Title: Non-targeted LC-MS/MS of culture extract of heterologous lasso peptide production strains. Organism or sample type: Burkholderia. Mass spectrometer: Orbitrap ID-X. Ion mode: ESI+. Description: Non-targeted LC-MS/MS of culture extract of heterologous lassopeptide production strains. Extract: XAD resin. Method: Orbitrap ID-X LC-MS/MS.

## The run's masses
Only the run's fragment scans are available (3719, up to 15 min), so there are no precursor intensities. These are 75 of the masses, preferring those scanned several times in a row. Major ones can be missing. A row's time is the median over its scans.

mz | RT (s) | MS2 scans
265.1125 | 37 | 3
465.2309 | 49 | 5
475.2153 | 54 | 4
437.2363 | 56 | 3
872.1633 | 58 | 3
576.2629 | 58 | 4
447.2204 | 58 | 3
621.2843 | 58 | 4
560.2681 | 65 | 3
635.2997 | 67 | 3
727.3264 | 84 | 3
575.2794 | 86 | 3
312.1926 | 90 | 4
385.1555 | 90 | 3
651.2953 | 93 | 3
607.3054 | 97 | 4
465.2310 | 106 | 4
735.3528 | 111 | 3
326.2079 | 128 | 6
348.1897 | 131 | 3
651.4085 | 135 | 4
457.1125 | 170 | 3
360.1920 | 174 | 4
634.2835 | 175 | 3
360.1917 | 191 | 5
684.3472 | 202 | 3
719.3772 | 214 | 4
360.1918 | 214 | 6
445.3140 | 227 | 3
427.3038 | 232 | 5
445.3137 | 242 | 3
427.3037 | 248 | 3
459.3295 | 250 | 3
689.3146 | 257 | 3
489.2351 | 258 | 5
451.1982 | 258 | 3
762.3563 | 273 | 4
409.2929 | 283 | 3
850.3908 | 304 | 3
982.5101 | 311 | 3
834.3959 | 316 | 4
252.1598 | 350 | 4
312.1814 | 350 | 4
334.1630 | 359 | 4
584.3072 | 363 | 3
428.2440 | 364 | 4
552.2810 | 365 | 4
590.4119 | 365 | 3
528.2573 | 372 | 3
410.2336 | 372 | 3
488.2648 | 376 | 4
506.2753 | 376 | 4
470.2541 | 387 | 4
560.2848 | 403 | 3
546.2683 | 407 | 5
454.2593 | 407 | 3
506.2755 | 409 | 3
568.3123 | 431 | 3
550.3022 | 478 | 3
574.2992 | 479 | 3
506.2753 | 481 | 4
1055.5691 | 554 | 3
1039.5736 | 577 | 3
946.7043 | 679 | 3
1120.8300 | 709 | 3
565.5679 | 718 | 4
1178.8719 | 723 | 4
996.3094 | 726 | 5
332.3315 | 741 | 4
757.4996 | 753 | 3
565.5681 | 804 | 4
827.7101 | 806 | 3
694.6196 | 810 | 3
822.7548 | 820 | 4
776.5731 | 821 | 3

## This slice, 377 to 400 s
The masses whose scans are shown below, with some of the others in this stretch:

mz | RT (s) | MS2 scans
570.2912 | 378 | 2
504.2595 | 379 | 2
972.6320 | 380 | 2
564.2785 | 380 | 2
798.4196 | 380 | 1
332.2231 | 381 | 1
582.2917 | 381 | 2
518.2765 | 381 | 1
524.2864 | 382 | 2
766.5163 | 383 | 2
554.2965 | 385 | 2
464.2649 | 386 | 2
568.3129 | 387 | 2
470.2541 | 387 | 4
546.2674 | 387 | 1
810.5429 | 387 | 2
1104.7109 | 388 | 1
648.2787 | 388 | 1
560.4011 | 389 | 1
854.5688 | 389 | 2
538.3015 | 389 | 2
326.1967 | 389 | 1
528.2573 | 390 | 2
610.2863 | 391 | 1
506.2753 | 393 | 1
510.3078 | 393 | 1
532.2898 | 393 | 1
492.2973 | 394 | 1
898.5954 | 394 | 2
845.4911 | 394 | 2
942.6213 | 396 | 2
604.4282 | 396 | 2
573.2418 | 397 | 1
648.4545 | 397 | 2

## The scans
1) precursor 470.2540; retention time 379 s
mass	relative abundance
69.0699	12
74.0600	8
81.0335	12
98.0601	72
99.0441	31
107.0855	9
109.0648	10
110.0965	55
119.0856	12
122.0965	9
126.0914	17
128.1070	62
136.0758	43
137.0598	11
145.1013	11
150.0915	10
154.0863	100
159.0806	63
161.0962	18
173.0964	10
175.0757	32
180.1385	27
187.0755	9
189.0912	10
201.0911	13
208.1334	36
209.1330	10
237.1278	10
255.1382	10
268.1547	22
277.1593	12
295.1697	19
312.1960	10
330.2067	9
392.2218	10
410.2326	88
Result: Composition C27H36NO6+; not identified further.
Peak formulas, by exact mass: 69.0699 = C5H9+ | 74.0600 = C3H8NO+ | 81.0335 = C5H5O+ | 98.0601 = C5H8NO+ | 99.0441 = C5H7O2+ | 107.0855 = C8H11+ | 109.0648 = C7H9O+ | 110.0965 = C7H12N+ | 119.0856 = C9H11+ | 122.0965 = C8H12N+ | 126.0914 = C7H12NO+ | 128.1070 = C7H14NO+ | 136.0758 = C8H10NO+ | 137.0598 = C8H9O2+ | 145.1013 = C11H13+ | 150.0915 = C9H12NO+ | 154.0863 = C8H12NO2+ | 159.0806 = C11H11O+ | 161.0962 = C11H13O+ | 173.0964 = C12H13O+ | 175.0757 = C11H11O2+ | 180.1385 = C11H18NO+ | 187.0755 = C12H11O2+ | 189.0912 = C12H13O2+ | 201.0911 = C13H13O2+ | 208.1334 = C12H18NO2+ | 209.1330 = C16H17+ | 237.1278 = C17H17O+ | 255.1382 = C17H19O2+ | 268.1547 = C14H22NO4+ | 277.1593 = C20H21O+ | 295.1697 = C20H23O2+ | 312.1960 = C20H26NO2+ | 330.2067 = C20H28NO3+ | 392.2218 = C25H30NO3+ loss of C2H6O3 | 410.2326 = C25H32NO4+ loss of C2H4O2

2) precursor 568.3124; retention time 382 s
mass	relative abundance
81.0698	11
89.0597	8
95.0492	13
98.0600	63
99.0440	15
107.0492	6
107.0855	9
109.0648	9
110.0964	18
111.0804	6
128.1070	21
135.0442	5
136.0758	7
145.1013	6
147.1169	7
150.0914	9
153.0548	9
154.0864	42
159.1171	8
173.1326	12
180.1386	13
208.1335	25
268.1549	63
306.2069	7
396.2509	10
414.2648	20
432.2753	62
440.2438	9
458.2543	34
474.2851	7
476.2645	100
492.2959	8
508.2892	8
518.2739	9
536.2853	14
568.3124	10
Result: C29H46NO10+; most likely C29H45NO10 as [M+H]+. No structure assigned.
Peak formulas, by exact mass: 81.0698 = C6H9+ | 89.0597 = C4H9O2+ | 95.0492 = C6H7O+ | 98.0600 = C5H8NO+ | 99.0440 = C5H7O2+ | 107.0492 = C7H7O+ | 107.0855 = C8H11+ | 109.0648 = C7H9O+ | 110.0964 = C7H12N+ | 111.0804 = C7H11O+ | 128.1070 = C7H14NO+ | 135.0442 = C8H7O2+ | 136.0758 = C8H10NO+ | 145.1013 = C11H13+ | 147.1169 = C11H15+ | 150.0914 = C9H12NO+ | 153.0548 = C8H9O3+ | 154.0864 = C8H12NO2+ | 159.1171 = C12H15+ | 173.1326 = C13H17+ | 180.1386 = C11H18NO+ | 208.1335 = C12H18NO2+ | 268.1549 = C14H22NO4+ | 306.2069 = C18H28NO3+ | 414.2648 = C25H36NO4+ | 432.2753 = C25H38NO5+ | 440.2438 = C26H34NO5+ | 458.2543 = C26H36NO6+ | 474.2851 = C27H40NO6+ loss of C2H6O4 | 476.2645 = C26H38NO7+ loss of C3H8O3 | 492.2959 = C27H42NO7+ loss of C2H4O3 | 508.2892 = C27H42NO8+ loss of C2H4O2 | 518.2739 = C28H40NO8+ | 536.2853 = C28H42NO9+ loss of CH4O | 568.3124 = precursor

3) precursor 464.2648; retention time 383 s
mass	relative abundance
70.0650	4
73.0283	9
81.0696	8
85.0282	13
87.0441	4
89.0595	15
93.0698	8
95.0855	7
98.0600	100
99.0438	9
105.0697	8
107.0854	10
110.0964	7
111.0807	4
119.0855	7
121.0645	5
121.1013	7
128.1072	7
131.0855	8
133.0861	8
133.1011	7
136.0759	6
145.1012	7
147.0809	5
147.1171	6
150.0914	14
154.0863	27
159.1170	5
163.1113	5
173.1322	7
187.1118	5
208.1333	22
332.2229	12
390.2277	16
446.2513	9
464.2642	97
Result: Composition C25H38NO7+; not identified further.
Peak formulas, by exact mass: 70.0650 = C4H8N+ | 73.0283 = C3H5O2+ | 81.0696 = C6H9+ | 85.0282 = C4H5O2+ | 87.0441 = C4H7O2+ | 93.0698 = C7H9+ | 95.0855 = C7H11+ | 98.0600 = C5H8NO+ | 99.0438 = C5H7O2+ | 105.0697 = C8H9+ | 107.0854 = C8H11+ | 110.0964 = C7H12N+ | 111.0807 = C7H11O+ | 119.0855 = C9H11+ | 121.0645 = C8H9O+ | 121.1013 = C9H13+ | 128.1072 = C7H14NO+ | 131.0855 = C10H11+ | 136.0759 = C8H10NO+ | 145.1012 = C11H13+ | 147.0809 = C10H11O+ | 147.1171 = C11H15+ | 150.0914 = C9H12NO+ | 154.0863 = C8H12NO2+ | 159.1170 = C12H15+ | 163.1113 = C11H15O+ | 173.1322 = C13H17+ | 187.1118 = C13H15O+ | 208.1333 = C12H18NO2+ | 332.2229 = C20H30NO3+ | 390.2277 = C22H32NO5+ loss of C3H6O2 | 464.2642 = precursor

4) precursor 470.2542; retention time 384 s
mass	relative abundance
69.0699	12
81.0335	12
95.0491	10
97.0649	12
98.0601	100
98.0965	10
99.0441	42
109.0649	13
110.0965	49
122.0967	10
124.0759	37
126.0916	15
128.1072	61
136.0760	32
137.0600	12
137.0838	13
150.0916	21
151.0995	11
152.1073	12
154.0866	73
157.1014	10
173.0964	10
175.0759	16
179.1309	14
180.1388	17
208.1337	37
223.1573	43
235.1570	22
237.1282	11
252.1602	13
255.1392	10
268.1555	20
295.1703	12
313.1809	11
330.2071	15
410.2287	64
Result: Composition C27H36NO6+; not identified further.
Peak formulas, by exact mass: 69.0699 = C5H9+ | 81.0335 = C5H5O+ | 95.0491 = C6H7O+ | 97.0649 = C6H9O+ | 98.0601 = C5H8NO+ | 98.0965 = C6H12N+ | 99.0441 = C5H7O2+ | 109.0649 = C7H9O+ | 110.0965 = C7H12N+ | 122.0967 = C8H12N+ | 124.0759 = C7H10NO+ | 126.0916 = C7H12NO+ | 128.1072 = C7H14NO+ | 136.0760 = C8H10NO+ | 137.0600 = C8H9O2+ | 137.0838 = C8H11NO+• | 150.0916 = C9H12NO+ | 151.0995 = C9H13NO+• | 152.1073 = C9H14NO+ | 154.0866 = C8H12NO2+ | 157.1014 = C12H13+ | 173.0964 = C12H13O+ | 175.0759 = C11H11O2+ | 179.1309 = C11H17NO+• | 180.1388 = C11H18NO+ | 208.1337 = C12H18NO2+ | 223.1573 = C13H21NO2+• | 235.1570 = C14H21NO2+• | 237.1282 = C17H17O+ | 252.1602 = C14H22NO3+ | 255.1392 = C17H19O2+ | 268.1555 = C14H22NO4+ | 295.1703 = C20H23O2+ | 313.1809 = C20H25O3+ | 330.2071 = C20H28NO3+

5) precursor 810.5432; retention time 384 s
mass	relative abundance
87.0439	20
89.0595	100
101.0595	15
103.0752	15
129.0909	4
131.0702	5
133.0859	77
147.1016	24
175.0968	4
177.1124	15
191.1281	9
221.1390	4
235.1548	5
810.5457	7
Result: Fragments with one fitting formula: 147.1016 C7H15O3+, 131.0702 C6H11O3+, 103.0752 C5H11O2+, 101.0595 C5H9O2+, 89.0595 C4H9O2+, 87.0439 C4H7O2+. Often a marker: 89.0595 (polyethylene glycol unit); isomers are possible. No confident formula. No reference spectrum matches.

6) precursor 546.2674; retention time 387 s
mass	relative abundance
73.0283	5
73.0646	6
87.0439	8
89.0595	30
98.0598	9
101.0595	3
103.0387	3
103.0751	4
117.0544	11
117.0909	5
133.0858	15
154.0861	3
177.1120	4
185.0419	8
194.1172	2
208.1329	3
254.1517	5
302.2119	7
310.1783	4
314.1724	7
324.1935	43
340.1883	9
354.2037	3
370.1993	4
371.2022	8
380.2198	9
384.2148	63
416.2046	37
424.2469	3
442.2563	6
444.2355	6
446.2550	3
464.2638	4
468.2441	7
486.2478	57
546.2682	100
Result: C27H41NNaO9+; most likely C27H41NO9 as [M+Na]+. No structure assigned.
Peak formulas, by exact mass: 73.0283 = C3H5O2+ | 73.0646 = C4H9O+ | 87.0439 = C4H7O2+ | 89.0595 = C4H9O2+ | 98.0598 = C5H8NO+ | 101.0595 = C5H9O2+ | 103.0387 = C4H7O3+ | 103.0751 = C5H11O2+ | 117.0544 = C5H9O3+ | 117.0909 = C6H13O2+ | 154.0861 = C8H12NO2+ | 177.1120 = C8H17O4+ | 185.0419 = C6H10NaO5+ | 208.1329 = C12H18NO2+ | 254.1517 = C15H21NNaO+ | 302.2119 = C19H28NO2+ | 310.1783 = C18H25NNaO2+ | 314.1724 = C17H25NNaO3+ | 324.1935 = C19H27NNaO2+ | 340.1883 = C19H27NNaO3+ | 354.2037 = C20H29NNaO3+ | 370.1993 = C20H29NNaO4+ | 371.2022 = C26H27O2+ | 380.2198 = C22H31NNaO3+ | 384.2148 = C21H31NNaO4+ | 416.2046 = C21H31NNaO6+ | 442.2563 = C24H37NNaO5+ | 444.2355 = C23H35NNaO6+ | 446.2550 = C25H36NO6+ | 546.2682 = precursor
Candidates for C27H41NO9 [M+Na]+, with the chance of each: CC(=O)OC(C)C=CC(=O)NC1CC(C)C(CC=C(C)C=CC2OC(C)(O)C(O)C3(CO3)C2O)OC1C 44% | other 56%

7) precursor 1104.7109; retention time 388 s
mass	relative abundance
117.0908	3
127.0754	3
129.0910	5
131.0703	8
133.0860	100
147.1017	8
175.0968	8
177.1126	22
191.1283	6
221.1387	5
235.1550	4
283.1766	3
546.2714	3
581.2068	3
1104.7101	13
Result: Fragments with one fitting formula: 147.1017 C7H15O3+, 131.0703 C6H11O3+. No confident formula. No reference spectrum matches.

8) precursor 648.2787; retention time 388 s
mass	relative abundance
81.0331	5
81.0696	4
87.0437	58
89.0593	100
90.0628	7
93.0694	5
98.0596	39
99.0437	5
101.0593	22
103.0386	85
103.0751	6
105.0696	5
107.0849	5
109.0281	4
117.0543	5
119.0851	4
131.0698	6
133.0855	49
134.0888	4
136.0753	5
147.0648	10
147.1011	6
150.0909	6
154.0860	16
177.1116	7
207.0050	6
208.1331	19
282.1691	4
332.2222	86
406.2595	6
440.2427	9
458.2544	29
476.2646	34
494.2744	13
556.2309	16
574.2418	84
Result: Fragments with one fitting formula: 103.0386 C4H7O3+, 89.0593 C4H9O2+, 87.0437 C4H7O2+. Often a marker: 89.0593 (polyethylene glycol unit); isomers are possible. Tentative formulas, best first: C29H47NO13P+ 0.20. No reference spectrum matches.

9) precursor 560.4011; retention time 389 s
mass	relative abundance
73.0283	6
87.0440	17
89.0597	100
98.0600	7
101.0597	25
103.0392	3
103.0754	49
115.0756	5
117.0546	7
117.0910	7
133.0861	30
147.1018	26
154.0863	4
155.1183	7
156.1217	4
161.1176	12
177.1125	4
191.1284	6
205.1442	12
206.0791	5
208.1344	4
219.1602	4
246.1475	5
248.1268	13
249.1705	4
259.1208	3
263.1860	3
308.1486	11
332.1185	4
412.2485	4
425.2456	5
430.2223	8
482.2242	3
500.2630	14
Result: C26H58NO11+; most likely C26H54O11 as [M+NH4]+. No structure assigned. Class: Organooxygen compounds.
Peak formulas, by exact mass: 73.0283 = C3H5O2+ | 87.0440 = C4H7O2+ | 89.0597 = C4H9O2+ | 101.0597 = C5H9O2+ | 103.0754 = C5H11O2+ | 115.0756 = C6H11O2+ | 117.0546 = C5H9O3+ | 117.0910 = C6H13O2+ | 147.1018 = C7H15O3+ | 161.1176 = C8H17O3+ | 191.1284 = C9H19O4+ | 205.1442 = C10H21O4+

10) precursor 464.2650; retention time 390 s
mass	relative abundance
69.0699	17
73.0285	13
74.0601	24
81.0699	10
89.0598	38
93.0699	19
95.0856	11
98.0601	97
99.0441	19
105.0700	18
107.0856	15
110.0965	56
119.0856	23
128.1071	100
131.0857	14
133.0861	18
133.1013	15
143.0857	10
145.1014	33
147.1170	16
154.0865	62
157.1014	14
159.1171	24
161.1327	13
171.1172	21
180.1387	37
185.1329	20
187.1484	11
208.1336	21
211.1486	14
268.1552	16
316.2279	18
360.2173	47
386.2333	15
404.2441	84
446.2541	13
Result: C25H38NO7+; most likely C25H37NO7 as [M+H]+. No structure assigned.
Peak formulas, by exact mass: 69.0699 = C5H9+ | 73.0285 = C3H5O2+ | 74.0601 = C3H8NO+ | 81.0699 = C6H9+ | 93.0699 = C7H9+ | 95.0856 = C7H11+ | 98.0601 = C5H8NO+ | 99.0441 = C5H7O2+ | 105.0700 = C8H9+ | 107.0856 = C8H11+ | 110.0965 = C7H12N+ | 119.0856 = C9H11+ | 128.1071 = C7H14NO+ | 131.0857 = C10H11+ | 143.0857 = C11H11+ | 145.1014 = C11H13+ | 147.1170 = C11H15+ | 154.0865 = C8H12NO2+ | 157.1014 = C12H13+ | 159.1171 = C12H15+ | 161.1327 = C12H17+ | 171.1172 = C13H15+ | 180.1387 = C11H18NO+ | 185.1329 = C14H17+ | 187.1484 = C14H19+ | 208.1336 = C12H18NO2+ | 211.1486 = C16H19+ | 268.1552 = C14H22NO4+ | 316.2279 = C20H30NO2+ | 360.2173 = C21H30NO4+ | 386.2333 = C23H32NO4+ loss of C2H6O3 | 404.2441 = C23H34NO5+ loss of C2H4O2 | 446.2541 = C25H36NO6+ loss of H2O

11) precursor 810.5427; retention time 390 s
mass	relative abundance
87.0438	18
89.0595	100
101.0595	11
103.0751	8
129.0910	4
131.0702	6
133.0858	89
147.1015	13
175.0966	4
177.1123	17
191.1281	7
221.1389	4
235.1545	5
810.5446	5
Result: Fragments with one fitting formula: 147.1015 C7H15O3+, 131.0702 C6H11O3+, 101.0595 C5H9O2+, 89.0595 C4H9O2+, 87.0438 C4H7O2+. Often a marker: 89.0595 (polyethylene glycol unit); isomers are possible. No confident formula. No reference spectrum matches.

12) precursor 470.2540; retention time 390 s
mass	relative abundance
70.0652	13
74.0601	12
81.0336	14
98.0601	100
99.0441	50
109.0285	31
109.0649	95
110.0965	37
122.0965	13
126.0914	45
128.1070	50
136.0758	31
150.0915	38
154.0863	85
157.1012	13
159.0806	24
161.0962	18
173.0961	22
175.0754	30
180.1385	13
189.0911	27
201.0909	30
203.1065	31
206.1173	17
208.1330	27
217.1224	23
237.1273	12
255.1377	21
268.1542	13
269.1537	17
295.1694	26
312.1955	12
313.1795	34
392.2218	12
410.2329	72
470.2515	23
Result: Composition C27H36NO6+; not identified further.
Peak formulas, by exact mass: 70.0652 = C4H8N+ | 74.0601 = C3H8NO+ | 81.0336 = C5H5O+ | 98.0601 = C5H8NO+ | 99.0441 = C5H7O2+ | 109.0285 = C6H5O2+ | 109.0649 = C7H9O+ | 110.0965 = C7H12N+ | 122.0965 = C8H12N+ | 126.0914 = C7H12NO+ | 128.1070 = C7H14NO+ | 136.0758 = C8H10NO+ | 150.0915 = C9H12NO+ | 154.0863 = C8H12NO2+ | 157.1012 = C12H13+ | 159.0806 = C11H11O+ | 161.0962 = C11H13O+ | 173.0961 = C12H13O+ | 175.0754 = C11H11O2+ | 180.1385 = C11H18NO+ | 189.0911 = C12H13O2+ | 201.0909 = C13H13O2+ | 203.1065 = C13H15O2+ | 206.1173 = C12H16NO2+ | 208.1330 = C12H18NO2+ | 217.1224 = C14H17O2+ | 237.1273 = C17H17O+ | 255.1377 = C17H19O2+ | 268.1542 = C14H22NO4+ | 269.1537 = C18H21O2+ | 295.1694 = C20H23O2+ | 312.1955 = C20H26NO2+ | 313.1795 = C20H25O3+ | 392.2218 = C25H30NO3+ loss of C2H6O3 | 410.2329 = C25H32NO4+ loss of C2H4O2 | 470.2515 = precursor

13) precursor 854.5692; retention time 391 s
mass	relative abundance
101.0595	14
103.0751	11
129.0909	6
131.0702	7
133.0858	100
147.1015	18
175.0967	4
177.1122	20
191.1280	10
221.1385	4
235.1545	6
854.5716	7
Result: Best ion formula, uncertain: C39H84NO18+.
Peak formulas, by exact mass: 101.0595 = C5H9O2+ | 103.0751 = C5H11O2+ | 129.0909 = C7H13O2+ | 131.0702 = C6H11O3+ | 147.1015 = C7H15O3+ | 175.0967 = C8H15O4+ | 177.1122 = C8H17O4+ | 191.1280 = C9H19O4+ | 235.1545 = C11H23O5+ | 854.5716 = precursor

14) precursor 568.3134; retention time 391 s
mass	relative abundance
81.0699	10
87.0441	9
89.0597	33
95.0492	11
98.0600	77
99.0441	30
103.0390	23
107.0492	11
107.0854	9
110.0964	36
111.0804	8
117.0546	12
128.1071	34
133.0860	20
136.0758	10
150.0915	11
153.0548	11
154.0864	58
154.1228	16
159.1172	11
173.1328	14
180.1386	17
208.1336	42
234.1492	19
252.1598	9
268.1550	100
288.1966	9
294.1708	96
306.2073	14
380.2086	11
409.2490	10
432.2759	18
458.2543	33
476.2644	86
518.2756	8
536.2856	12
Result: C29H46NO10+; most likely C29H45NO10 as [M+H]+. No structure assigned.
Peak formulas, by exact mass: 81.0699 = C6H9+ | 87.0441 = C4H7O2+ | 89.0597 = C4H9O2+ | 95.0492 = C6H7O+ | 98.0600 = C5H8NO+ | 99.0441 = C5H7O2+ | 103.0390 = C4H7O3+ | 107.0492 = C7H7O+ | 107.0854 = C8H11+ | 110.0964 = C7H12N+ | 111.0804 = C7H11O+ | 117.0546 = C5H9O3+ | 128.1071 = C7H14NO+ | 136.0758 = C8H10NO+ | 150.0915 = C9H12NO+ | 153.0548 = C8H9O3+ | 154.0864 = C8H12NO2+ | 154.1228 = C9H16NO+ | 159.1172 = C12H15+ | 173.1328 = C13H17+ | 180.1386 = C11H18NO+ | 208.1336 = C12H18NO2+ | 234.1492 = C14H20NO2+ | 252.1598 = C14H22NO3+ | 268.1550 = C14H22NO4+ | 288.1966 = C18H26NO2+ | 294.1708 = C16H24NO4+ | 306.2073 = C18H28NO3+ | 380.2086 = C20H30NO6+ | 432.2759 = C25H38NO5+ | 458.2543 = C26H36NO6+ | 476.2644 = C26H38NO7+ loss of C3H8O3 | 518.2756 = C28H40NO8+ | 536.2856 = C28H42NO9+ loss of CH4O

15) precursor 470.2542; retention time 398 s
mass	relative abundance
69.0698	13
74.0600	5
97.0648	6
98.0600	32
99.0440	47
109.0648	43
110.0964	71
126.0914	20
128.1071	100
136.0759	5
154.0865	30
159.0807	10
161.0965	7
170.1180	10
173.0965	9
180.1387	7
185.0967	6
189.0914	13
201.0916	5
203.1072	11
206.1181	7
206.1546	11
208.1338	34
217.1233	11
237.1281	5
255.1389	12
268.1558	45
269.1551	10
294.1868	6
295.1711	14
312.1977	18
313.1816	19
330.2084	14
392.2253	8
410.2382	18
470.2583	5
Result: Composition C27H36NO6+; not identified further.
Peak formulas, by exact mass: 69.0698 = C5H9+ | 74.0600 = C3H8NO+ | 97.0648 = C6H9O+ | 98.0600 = C5H8NO+ | 99.0440 = C5H7O2+ | 109.0648 = C7H9O+ | 110.0964 = C7H12N+ | 126.0914 = C7H12NO+ | 128.1071 = C7H14NO+ | 136.0759 = C8H10NO+ | 154.0865 = C8H12NO2+ | 159.0807 = C11H11O+ | 161.0965 = C11H13O+ | 170.1180 = C9H16NO2+ | 173.0965 = C12H13O+ | 180.1387 = C11H18NO+ | 185.0967 = C13H13O+ | 189.0914 = C12H13O2+ | 201.0916 = C13H13O2+ | 203.1072 = C13H15O2+ | 206.1181 = C12H16NO2+ | 206.1546 = C13H20NO+ | 208.1338 = C12H18NO2+ | 217.1233 = C14H17O2+ | 237.1281 = C17H17O+ | 255.1389 = C17H19O2+ | 470.2583 = precursor

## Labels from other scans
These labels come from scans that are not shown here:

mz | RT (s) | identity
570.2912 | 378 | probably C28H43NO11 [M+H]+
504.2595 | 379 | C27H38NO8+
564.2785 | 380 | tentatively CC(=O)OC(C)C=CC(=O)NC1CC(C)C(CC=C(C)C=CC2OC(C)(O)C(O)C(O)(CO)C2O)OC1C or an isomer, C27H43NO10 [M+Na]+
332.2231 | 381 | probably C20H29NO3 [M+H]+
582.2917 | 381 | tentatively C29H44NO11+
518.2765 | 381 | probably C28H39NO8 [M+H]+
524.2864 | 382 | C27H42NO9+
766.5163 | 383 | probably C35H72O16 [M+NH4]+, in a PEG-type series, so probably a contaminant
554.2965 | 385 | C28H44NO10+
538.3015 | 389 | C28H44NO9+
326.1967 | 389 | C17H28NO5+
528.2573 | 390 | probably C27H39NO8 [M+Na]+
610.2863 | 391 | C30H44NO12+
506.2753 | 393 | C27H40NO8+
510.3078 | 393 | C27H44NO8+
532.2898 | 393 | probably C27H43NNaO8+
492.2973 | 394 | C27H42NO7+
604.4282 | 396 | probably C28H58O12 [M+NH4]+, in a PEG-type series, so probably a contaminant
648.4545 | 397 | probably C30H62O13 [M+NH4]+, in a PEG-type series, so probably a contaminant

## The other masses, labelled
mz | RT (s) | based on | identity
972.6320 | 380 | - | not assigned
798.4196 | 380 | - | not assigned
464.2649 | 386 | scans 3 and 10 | probably C25H37NO7 [M+H]+
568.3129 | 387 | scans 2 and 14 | probably C29H45NO10 [M+H]+
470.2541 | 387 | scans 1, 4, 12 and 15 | C27H36NO6+
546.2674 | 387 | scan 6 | probably C27H41NO9 [M+Na]+
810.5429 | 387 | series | probably a PEG-type polymer or detergent, in a series 44.026 Da apart in neutral mass
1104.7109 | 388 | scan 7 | not assigned
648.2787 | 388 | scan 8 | not assigned
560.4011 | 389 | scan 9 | probably C26H54O11 [M+NH4]+
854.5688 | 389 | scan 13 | tentatively C39H84NO18+, in a PEG-type series, so probably a contaminant
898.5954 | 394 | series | probably a PEG-type polymer or detergent, in a series 44.026 Da apart in neutral mass
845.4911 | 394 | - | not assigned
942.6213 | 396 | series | probably a PEG-type polymer or detergent, in a series 44.026 Da apart in neutral mass
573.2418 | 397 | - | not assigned